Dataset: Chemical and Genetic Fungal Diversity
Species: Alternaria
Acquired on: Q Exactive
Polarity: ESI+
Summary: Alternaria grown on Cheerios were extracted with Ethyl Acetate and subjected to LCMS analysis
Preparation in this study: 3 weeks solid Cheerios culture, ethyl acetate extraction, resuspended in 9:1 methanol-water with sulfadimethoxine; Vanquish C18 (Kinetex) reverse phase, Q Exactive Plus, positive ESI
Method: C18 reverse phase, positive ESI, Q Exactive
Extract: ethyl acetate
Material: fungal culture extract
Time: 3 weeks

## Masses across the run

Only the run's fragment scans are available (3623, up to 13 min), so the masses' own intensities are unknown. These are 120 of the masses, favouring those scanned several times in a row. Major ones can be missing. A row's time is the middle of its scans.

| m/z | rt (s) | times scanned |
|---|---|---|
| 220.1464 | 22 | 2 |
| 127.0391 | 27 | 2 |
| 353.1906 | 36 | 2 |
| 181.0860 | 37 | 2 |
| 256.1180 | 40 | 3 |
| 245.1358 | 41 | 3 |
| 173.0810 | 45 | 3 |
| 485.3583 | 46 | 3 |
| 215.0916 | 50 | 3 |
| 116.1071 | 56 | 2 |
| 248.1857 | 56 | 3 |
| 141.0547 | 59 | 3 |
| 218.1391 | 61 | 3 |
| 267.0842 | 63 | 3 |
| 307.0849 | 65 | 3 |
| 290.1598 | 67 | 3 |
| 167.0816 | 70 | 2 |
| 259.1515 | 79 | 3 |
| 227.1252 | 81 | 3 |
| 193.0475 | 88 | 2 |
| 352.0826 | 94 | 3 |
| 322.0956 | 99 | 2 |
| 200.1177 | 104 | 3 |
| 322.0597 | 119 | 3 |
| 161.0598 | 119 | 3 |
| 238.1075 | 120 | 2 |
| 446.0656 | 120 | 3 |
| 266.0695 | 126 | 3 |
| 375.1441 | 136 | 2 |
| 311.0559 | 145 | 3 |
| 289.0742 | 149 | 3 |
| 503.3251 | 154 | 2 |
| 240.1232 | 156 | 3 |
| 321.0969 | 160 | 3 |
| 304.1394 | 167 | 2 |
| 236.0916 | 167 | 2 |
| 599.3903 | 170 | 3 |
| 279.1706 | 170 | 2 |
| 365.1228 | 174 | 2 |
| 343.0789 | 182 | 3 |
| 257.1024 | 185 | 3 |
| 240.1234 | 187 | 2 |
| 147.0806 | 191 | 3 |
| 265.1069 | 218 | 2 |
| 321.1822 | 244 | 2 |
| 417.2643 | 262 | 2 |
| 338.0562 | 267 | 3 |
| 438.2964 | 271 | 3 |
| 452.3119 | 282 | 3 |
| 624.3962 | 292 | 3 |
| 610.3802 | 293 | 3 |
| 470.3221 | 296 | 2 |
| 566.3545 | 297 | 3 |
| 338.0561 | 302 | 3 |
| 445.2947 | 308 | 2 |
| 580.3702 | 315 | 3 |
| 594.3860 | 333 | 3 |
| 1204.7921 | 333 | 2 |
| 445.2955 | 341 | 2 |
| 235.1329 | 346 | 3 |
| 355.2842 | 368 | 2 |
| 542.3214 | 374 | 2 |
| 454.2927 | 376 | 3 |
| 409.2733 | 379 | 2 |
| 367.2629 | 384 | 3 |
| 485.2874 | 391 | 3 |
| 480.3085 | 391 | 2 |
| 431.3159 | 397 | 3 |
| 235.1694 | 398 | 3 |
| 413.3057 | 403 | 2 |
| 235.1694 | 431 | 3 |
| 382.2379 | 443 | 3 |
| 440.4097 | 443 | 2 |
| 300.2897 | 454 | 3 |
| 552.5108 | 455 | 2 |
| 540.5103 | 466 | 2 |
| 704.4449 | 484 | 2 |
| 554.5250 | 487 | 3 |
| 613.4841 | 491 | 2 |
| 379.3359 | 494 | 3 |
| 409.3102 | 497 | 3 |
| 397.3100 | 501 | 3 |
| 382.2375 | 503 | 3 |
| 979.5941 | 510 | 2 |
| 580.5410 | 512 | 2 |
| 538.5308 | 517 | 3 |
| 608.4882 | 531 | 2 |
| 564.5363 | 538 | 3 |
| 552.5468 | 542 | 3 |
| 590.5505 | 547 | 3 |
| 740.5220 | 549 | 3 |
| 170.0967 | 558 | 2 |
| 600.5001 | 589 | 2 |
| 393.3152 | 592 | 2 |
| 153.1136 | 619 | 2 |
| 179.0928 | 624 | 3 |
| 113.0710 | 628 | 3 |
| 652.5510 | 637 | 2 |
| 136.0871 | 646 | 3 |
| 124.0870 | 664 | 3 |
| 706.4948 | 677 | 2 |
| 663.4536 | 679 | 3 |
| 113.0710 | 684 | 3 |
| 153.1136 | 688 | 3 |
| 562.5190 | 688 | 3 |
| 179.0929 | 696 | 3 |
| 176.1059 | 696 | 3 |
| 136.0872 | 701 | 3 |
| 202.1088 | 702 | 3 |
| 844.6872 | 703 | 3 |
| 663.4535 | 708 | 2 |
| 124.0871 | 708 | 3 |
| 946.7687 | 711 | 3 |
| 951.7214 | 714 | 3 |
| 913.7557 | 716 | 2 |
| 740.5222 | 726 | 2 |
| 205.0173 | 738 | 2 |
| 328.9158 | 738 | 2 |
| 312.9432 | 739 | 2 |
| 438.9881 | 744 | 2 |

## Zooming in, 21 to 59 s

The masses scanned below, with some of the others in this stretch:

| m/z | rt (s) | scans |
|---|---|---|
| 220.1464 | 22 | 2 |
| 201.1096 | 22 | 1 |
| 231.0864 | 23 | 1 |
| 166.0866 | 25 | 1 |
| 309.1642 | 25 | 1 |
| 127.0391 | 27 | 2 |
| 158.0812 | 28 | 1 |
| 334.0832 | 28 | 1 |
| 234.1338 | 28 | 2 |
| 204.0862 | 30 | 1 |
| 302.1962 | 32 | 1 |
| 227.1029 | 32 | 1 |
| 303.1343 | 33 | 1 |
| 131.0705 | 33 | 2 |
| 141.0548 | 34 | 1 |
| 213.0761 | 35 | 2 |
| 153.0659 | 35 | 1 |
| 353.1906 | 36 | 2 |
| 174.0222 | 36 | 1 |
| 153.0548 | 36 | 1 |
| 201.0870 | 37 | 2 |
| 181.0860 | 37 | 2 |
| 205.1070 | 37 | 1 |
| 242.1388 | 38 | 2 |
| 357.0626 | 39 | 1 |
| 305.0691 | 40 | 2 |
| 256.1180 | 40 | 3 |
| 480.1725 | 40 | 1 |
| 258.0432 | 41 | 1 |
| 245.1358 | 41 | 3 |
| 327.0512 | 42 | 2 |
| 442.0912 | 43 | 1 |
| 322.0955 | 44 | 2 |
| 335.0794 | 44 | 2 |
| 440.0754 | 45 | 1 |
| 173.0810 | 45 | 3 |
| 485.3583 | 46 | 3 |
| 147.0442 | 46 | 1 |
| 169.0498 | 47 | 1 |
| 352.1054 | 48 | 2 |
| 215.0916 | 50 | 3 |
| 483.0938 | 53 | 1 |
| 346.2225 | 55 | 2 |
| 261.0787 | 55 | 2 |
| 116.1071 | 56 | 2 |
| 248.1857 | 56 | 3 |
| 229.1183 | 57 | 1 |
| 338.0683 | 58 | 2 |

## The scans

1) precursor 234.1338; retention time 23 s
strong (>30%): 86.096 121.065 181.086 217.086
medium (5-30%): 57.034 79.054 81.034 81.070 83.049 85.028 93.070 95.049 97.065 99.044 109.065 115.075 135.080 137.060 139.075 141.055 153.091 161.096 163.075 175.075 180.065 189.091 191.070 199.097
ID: Composition C10H20NO5+; not identified further.
Assigned peaks: 199.097: C10H15O4+ (H2O + NH3 lost); 181.086: C10H13O3+ (2 H2O + NH3 lost); 163.075: C10H11O2+; 153.091: C9H13O2+; 141.055: C7H9O3+; 139.075: C8H11O2+; 137.060: C8H9O2+; 135.080: C9H11O+; 121.065: C8H9O+; 115.075: C6H11O2+; 109.065: C7H9O+; 99.044: C5H7O2+; 97.065: C6H9O+; 95.049: C6H7O+; 93.070: C7H9+; 85.028: C4H5O2+; 83.049: C5H7O+; 81.070: C6H9+; 81.034: C5H5O+; 79.054: C6H7+; 57.034: C3H5O+

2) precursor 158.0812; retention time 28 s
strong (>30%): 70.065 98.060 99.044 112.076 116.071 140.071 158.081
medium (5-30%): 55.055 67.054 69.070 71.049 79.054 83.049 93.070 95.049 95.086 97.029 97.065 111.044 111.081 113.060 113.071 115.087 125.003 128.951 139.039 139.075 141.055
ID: C7H12NO3+; most likely C7H11NO3 as [M+H]+. No structure assigned.
Assigned peaks: 158.081: C7H12NO3+ precursor; 141.055: C7H9O3+ (NH3 lost); 140.071: C7H10NO2+ (H2O lost); 116.071: C5H10NO2+ (C2H2O lost); 113.060: C6H9O2+ (CH3NO lost); 112.076: C6H10NO+ (CH2O2 lost); 111.044: C6H7O2+ (CH5NO lost); 99.044: C5H7O2+ (C2H5NO lost); 98.060: C5H8NO+ (C2H4O2 lost); 97.065: C6H9O+ (CH3NO2 lost); 97.029: C5H5O2+ (C2H7NO lost); 95.049: C6H7O+ (CH5NO2 lost); 83.049: C5H7O+ (C2H5NO2 lost); 79.054: C6H7+ (CH5NO3 lost); 71.049: C4H7O+ (C3H5NO2 lost); 70.065: C4H8N+ (C3H4O3 lost); 69.070: C5H9+ (C2H3NO3 lost); 67.054: C5H7+ (C2H5NO3 lost); 55.055: C4H7+
Possible structures for C7H11NO3 [M+H]+ (probability): N-acetylproline, CC(=O)N1CCCC1C(=O)O: 6%; 2-acetamidopent-2-enoic acid, CCC=C(NC(C)=O)C(=O)O: 4%; none of these: 90%

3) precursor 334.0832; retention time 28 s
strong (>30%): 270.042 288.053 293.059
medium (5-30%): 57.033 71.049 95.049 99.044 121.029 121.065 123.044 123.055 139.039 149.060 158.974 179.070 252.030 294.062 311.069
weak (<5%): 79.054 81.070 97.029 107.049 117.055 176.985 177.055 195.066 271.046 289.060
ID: By mass alone: 139.039 C7H7O3+, 121.065 C8H9O+, 99.044 C5H7O2+, 95.049 C6H7O+, 71.049 C4H7O+, 57.033 C3H5O+. Ranked ion formulas (unconfirmed): C13H17N3NaO4S+ 0.10. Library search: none.

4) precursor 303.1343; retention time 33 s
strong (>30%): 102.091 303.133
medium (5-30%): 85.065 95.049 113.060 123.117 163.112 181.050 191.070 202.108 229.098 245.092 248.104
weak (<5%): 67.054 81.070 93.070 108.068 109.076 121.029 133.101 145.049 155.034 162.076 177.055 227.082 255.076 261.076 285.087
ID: Best ion formula, uncertain: C16H19N2O4+.
Assigned peaks: 303.133: C16H19N2O4+ precursor; 255.076: C14H11N2O3+; 248.104: C14H16O4+•; 245.092: C13H13N2O3+ (C3H6O lost); 229.098: C13H13N2O2+ (C3H6O2 lost); 227.082: C13H11N2O2+ (C3H8O2 lost); 191.070: C11H11O3+; 181.050: C9H9O4+; 177.055: C10H9O3+; 163.112: C11H15O+; 162.076: C6H12NO4+; 155.034: C7H7O4+; 145.049: C6H9O4+; 133.101: C10H13+; 123.117: C9H15+; 121.029: C7H5O2+; 113.060: C6H9O2+; 109.076: C6H9N2+; 102.091: C5H12NO+; 95.049: C6H7O+; 93.070: C7H9+; 85.065: C5H9O+; 81.070: C6H9+; 67.054: C5H7+

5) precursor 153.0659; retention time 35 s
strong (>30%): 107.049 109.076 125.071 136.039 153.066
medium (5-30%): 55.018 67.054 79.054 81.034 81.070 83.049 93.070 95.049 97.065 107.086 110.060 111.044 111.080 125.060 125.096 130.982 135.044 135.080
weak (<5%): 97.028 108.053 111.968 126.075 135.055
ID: C7H9N2O2+; most likely C7H8N2O2 as [M+H]+. No structure assigned.
Assigned peaks: 153.066: C7H9N2O2+ precursor; 136.039: C7H6NO2+ (NH3 lost); 125.071: C6H9N2O+ (CO lost); 111.044: C6H7O2+ (CH2N2 lost); 110.060: C6H8NO+ (HNCO lost); 109.076: C6H9N2+ (CO2 lost); 97.065: C6H9O+ (CN2O lost); 97.028: C5H5O2+ (C2H4N2 lost); 95.049: C6H7O+ (CH2N2O lost); 83.049: C5H7O+ (C2H2N2O lost); 81.070: C6H9+ (CN2O2 lost); 81.034: C5H5O+ (C2H4N2O lost); 79.054: C6H7+ (CH2N2O2 lost); 67.054: C5H7+ (C2H2N2O2 lost); 55.018: C3H3O+ (C4H6N2O lost)

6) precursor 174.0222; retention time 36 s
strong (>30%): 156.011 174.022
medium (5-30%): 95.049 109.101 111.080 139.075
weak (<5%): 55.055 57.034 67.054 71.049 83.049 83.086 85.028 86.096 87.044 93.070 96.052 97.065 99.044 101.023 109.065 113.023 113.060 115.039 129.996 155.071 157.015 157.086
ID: C6H8NO3S+; most likely C6H7NO3S as [M+H]+. No structure assigned.
Assigned peaks: 174.022: C6H8NO3S+ precursor; 156.011: C6H6NO2S+ (H2O lost); 95.049: C6H7O+ (HNO2S lost); 67.054: C5H7+; 55.055: C4H7+

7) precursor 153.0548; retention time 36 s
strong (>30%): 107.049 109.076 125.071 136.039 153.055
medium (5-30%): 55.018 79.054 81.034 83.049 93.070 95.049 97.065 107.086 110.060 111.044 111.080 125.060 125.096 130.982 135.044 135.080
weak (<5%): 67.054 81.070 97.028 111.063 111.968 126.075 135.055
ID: Composition C8H9O3+; not identified further.

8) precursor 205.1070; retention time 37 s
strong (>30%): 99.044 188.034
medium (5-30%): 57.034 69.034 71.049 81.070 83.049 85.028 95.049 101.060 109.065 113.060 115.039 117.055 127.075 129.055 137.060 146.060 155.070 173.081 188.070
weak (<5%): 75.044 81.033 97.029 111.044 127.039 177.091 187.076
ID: Composition C9H17O5+; not identified further.
Assigned peaks: 173.081: C8H13O4+ (CH4O lost); 155.070: C8H11O3+; 137.060: C8H9O2+; 129.055: C6H9O3+ (C3H8O2 lost); 127.075: C7H11O2+ (C2H6O3 lost); 127.039: C6H7O3+; 117.055: C5H9O3+ (C4H8O2 lost); 115.039: C5H7O3+ (C4H10O2 lost); 113.060: C6H9O2+ (C3H8O3 lost); 111.044: C6H7O2+; 109.065: C7H9O+; 101.060: C5H9O2+; 99.044: C5H7O2+; 97.029: C5H5O2+; 95.049: C6H7O+; 85.028: C4H5O2+; 83.049: C5H7O+; 81.070: C6H9+; 81.033: C5H5O+; 75.044: C3H7O2+; 71.049: C4H7O+; 69.034: C4H5O+; 57.034: C3H5O+

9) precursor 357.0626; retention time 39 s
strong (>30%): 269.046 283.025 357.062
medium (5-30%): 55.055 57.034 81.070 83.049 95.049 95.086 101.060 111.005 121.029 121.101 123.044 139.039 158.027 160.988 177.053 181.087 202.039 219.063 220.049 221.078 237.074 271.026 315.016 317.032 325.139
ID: Neutral losses: C3H6 to 315.016. By mass alone: 139.039 C7H7O3+, 123.044 C7H7O2+, 101.060 C5H9O2+, 95.086 C7H11+, 95.049 C6H7O+, 83.049 C5H7O+, 81.070 C6H9+, 57.034 C3H5O+, 55.055 C4H7+. Formula: undetermined. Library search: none.

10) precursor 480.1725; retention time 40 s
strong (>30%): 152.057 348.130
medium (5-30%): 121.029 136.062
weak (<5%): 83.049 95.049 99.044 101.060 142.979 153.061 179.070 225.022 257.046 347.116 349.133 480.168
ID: Neutral losses: C5H8O4 to 348.130. By mass alone: 136.062 C5H6N5+. Ranked ion formulas (unconfirmed): C20H26N5O9+ 0.22. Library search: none.

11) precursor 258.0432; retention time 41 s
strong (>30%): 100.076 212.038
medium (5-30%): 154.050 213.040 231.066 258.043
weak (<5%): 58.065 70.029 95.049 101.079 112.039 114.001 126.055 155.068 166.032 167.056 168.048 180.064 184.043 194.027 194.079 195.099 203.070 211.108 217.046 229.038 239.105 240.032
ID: Best ion formula, uncertain: C10H12NO5S+.
Assigned peaks: 258.043: C10H12NO5S+ precursor; 212.038: C9H10NO3S+ (CH2O2 lost); 166.032: C8H8NOS+ (C2H4O4 lost); 154.050: C7H8NO3+

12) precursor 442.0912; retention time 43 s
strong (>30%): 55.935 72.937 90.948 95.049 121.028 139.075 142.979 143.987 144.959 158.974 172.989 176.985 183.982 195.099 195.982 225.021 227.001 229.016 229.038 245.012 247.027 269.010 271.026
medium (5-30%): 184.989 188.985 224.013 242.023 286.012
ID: By mass alone: 95.049 C6H7O+. Formula: undetermined. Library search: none.

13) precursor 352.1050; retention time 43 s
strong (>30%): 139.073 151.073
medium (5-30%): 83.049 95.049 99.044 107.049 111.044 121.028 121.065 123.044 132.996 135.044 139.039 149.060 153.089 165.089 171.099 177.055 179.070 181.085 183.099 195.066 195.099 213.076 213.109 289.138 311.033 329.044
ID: By mass alone: 139.039 C7H7O3+, 123.044 C7H7O2+, 121.065 C8H9O+, 111.044 C6H7O2+, 107.049 C7H7O+, 99.044 C5H7O2+, 95.049 C6H7O+, 83.049 C5H7O+. Formula: undetermined. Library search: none.

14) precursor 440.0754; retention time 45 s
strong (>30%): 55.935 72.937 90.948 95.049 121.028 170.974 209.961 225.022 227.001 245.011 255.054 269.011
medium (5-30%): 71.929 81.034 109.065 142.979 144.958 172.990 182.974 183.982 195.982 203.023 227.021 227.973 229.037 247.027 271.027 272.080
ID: By mass alone: 109.065 C7H9O+, 95.049 C6H7O+, 81.034 C5H5O+. Ranked ion formulas (unconfirmed): C17H18N3O9S+ 0.45. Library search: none.

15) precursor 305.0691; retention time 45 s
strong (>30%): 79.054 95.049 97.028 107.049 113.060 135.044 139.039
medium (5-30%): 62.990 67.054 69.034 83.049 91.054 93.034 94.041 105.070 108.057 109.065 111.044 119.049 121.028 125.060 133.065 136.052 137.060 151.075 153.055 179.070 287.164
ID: C12H17O7S+; most likely C12H16O7S as [M+H]+. No structure assigned. This ion alone may not settle the call.
Assigned peaks: 179.070: C10H11O3+; 153.055: C8H9O3+; 151.075: C9H11O2+; 139.039: C7H7O3+; 137.060: C8H9O2+; 136.052: C8H8O2+•; 135.044: C8H7O2+; 133.065: C9H9O+; 125.060: C7H9O2+; 121.028: C7H5O2+; 119.049: C8H7O+; 113.060: C6H9O2+; 111.044: C6H7O2+; 109.065: C7H9O+; 107.049: C7H7O+; 105.070: C8H9+; 97.028: C5H5O2+; 95.049: C6H7O+; 93.034: C6H5O+; 91.054: C7H7+; 83.049: C5H7O+; 79.054: C6H7+; 69.034: C4H5O+; 67.054: C5H7+; 62.990: CH3OS+

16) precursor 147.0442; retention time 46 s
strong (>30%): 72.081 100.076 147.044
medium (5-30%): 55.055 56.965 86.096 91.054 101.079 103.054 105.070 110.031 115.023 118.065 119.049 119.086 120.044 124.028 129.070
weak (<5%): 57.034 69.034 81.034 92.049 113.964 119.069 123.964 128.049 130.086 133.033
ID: Neutral losses: CO to 119.049, CO2 to 103.054. By mass alone: 103.054 C8H7+, 100.076 C5H10NO+, 91.054 C7H7+, 81.034 C5H5O+, 72.081 C4H10N+, 69.034 C4H5O+. Formula: undetermined. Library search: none.

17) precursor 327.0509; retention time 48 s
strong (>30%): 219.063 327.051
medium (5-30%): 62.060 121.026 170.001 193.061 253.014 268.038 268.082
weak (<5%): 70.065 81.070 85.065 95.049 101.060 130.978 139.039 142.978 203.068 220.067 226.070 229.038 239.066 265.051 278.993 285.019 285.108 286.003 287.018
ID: Appears at about the same time as scan 15, and the two masses fit one molecule, C12H16O7S, as [M+H]+ there and [M+Na]+ here. The ion is then C12H16NaO7S+.
Assigned peaks: 327.051: C12H16NaO7S+ precursor; 268.038: C10H13NaO5S+•; 265.051: C11H14NaO4S+ (CH2O3 lost); 253.014: C9H10NaO5S+ (C3H6O2 lost); 229.038: C6H13O7S+ (C6H3Na lost); 219.063: C10H12NaO4+; 203.068: C10H12NaO3+; 142.978: C3H4NaO3S+; 139.039: C7H7O3+; 130.978: C2H4NaO3S+; 121.026: C5H6NaO2+; 101.060: C5H9O2+; 95.049: C6H7O+; 85.065: C5H9O+; 81.070: C6H9+

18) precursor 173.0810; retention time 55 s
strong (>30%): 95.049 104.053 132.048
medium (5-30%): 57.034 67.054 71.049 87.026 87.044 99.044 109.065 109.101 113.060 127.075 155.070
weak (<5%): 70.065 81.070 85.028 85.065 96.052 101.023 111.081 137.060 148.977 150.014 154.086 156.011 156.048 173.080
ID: Composition C8H13O4+; not identified further.
Assigned peaks: 173.080: C8H13O4+ precursor; 155.070: C8H11O3+ (H2O lost); 137.060: C8H9O2+ (2 H2O lost); 127.075: C7H11O2+ (CH2O2 lost); 113.060: C6H9O2+ (C2H4O2 lost); 109.065: C7H9O+ (CH2O2 + H2O lost); 101.023: C4H5O3+ (C4H8O lost); 99.044: C5H7O2+ (C3H6O2 lost); 95.049: C6H7O+ (C2H6O3 lost); 87.044: C4H7O2+ (C4H6O2 lost); 81.070: C6H9+ (C2H4O4 lost); 71.049: C4H7O+; 67.054: C5H7+; 57.034: C3H5O+

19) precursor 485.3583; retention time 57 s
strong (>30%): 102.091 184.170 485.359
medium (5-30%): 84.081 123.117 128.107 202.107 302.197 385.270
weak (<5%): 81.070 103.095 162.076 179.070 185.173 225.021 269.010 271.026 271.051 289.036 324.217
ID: C26H49N2O6+; most likely C26H48N2O6 as [M+H]+. No structure assigned.
Assigned peaks: 485.359: C26H49N2O6+ precursor; 385.270: C20H37N2O5+; 302.197: C15H28NO5+; 202.107: C9H16NO4+; 184.170: C11H22NO+; 128.107: C7H14NO+; 123.117: C9H15+; 102.091: C5H12NO+; 84.081: C5H10N+
Possible structures for C26H48N2O6 [M+H]+ (probability): CC1(C)CC(OC(=O)CCC(=O)OC2CC(C)(C)N(CCO)C(C)(C)C2)CC(C)(C)N1CCO: 49%; CCON1C(C)(C)CC(OC(=O)CCC(=O)OC2CC(C)(C)N(OCC)C(C)(C)C2)CC1(C)C: 5%; none of these: 46%

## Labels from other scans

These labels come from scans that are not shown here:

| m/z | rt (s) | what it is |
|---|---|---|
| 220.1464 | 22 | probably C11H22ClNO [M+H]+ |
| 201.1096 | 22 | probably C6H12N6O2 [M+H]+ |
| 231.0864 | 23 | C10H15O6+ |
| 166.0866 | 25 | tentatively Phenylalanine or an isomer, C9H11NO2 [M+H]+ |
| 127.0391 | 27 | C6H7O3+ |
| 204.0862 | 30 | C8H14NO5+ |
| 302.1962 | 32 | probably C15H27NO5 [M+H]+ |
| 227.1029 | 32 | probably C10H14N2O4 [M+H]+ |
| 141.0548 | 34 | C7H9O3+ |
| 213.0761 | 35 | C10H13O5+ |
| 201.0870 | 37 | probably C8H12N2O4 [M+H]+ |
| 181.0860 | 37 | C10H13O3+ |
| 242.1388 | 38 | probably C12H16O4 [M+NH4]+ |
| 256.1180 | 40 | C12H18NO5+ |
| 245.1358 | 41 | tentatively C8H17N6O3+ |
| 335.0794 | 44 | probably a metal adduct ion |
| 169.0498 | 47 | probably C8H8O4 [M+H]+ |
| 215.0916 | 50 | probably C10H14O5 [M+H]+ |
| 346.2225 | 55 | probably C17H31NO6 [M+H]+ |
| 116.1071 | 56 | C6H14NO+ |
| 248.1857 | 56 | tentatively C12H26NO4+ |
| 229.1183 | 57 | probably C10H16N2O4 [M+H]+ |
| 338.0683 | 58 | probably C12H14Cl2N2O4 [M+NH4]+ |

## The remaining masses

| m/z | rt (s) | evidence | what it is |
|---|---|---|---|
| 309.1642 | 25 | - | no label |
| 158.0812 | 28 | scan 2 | probably C7H11NO3 [M+H]+ |
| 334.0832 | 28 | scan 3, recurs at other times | no label (perhaps background, or a peak's tail) |
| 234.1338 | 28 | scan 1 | C10H20NO5+ |
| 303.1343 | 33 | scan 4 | tentatively C16H19N2O4+ |
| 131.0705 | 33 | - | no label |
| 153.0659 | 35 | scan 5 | probably C7H8N2O2 [M+H]+ |
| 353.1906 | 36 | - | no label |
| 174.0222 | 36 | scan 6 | probably C6H7NO3S [M+H]+ |
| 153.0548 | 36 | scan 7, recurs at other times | probably C8H9O3+ (perhaps background, or a peak's tail) |
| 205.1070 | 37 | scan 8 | C9H17O5+ |
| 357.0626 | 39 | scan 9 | no label |
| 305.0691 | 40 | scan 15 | probably C12H16O7S [M+H]+ |
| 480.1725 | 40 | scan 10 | no label |
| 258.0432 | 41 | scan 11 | tentatively C10H12NO5S+ |
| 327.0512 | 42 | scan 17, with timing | probably [M+Na]+ of the molecule that gives 305.0691 (C12H16O7S) |
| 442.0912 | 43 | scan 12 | no label |
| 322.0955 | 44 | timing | probably [M+NH4]+ of the molecule that gives 305.0691 (C12H16O7S) |
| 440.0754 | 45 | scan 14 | no label |
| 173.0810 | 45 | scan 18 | C8H13O4+ |
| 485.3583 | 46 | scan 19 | probably C26H48N2O6 [M+H]+ |
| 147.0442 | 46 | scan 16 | no label |
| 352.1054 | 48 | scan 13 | no label |
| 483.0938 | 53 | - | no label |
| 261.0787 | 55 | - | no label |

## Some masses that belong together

- At 40 s, 3 masses probably come from one molecule, C12H16O7S: 305.0691 [M+H]+, 327.0512 [M+Na]+ and 322.0955 [M+NH4]+.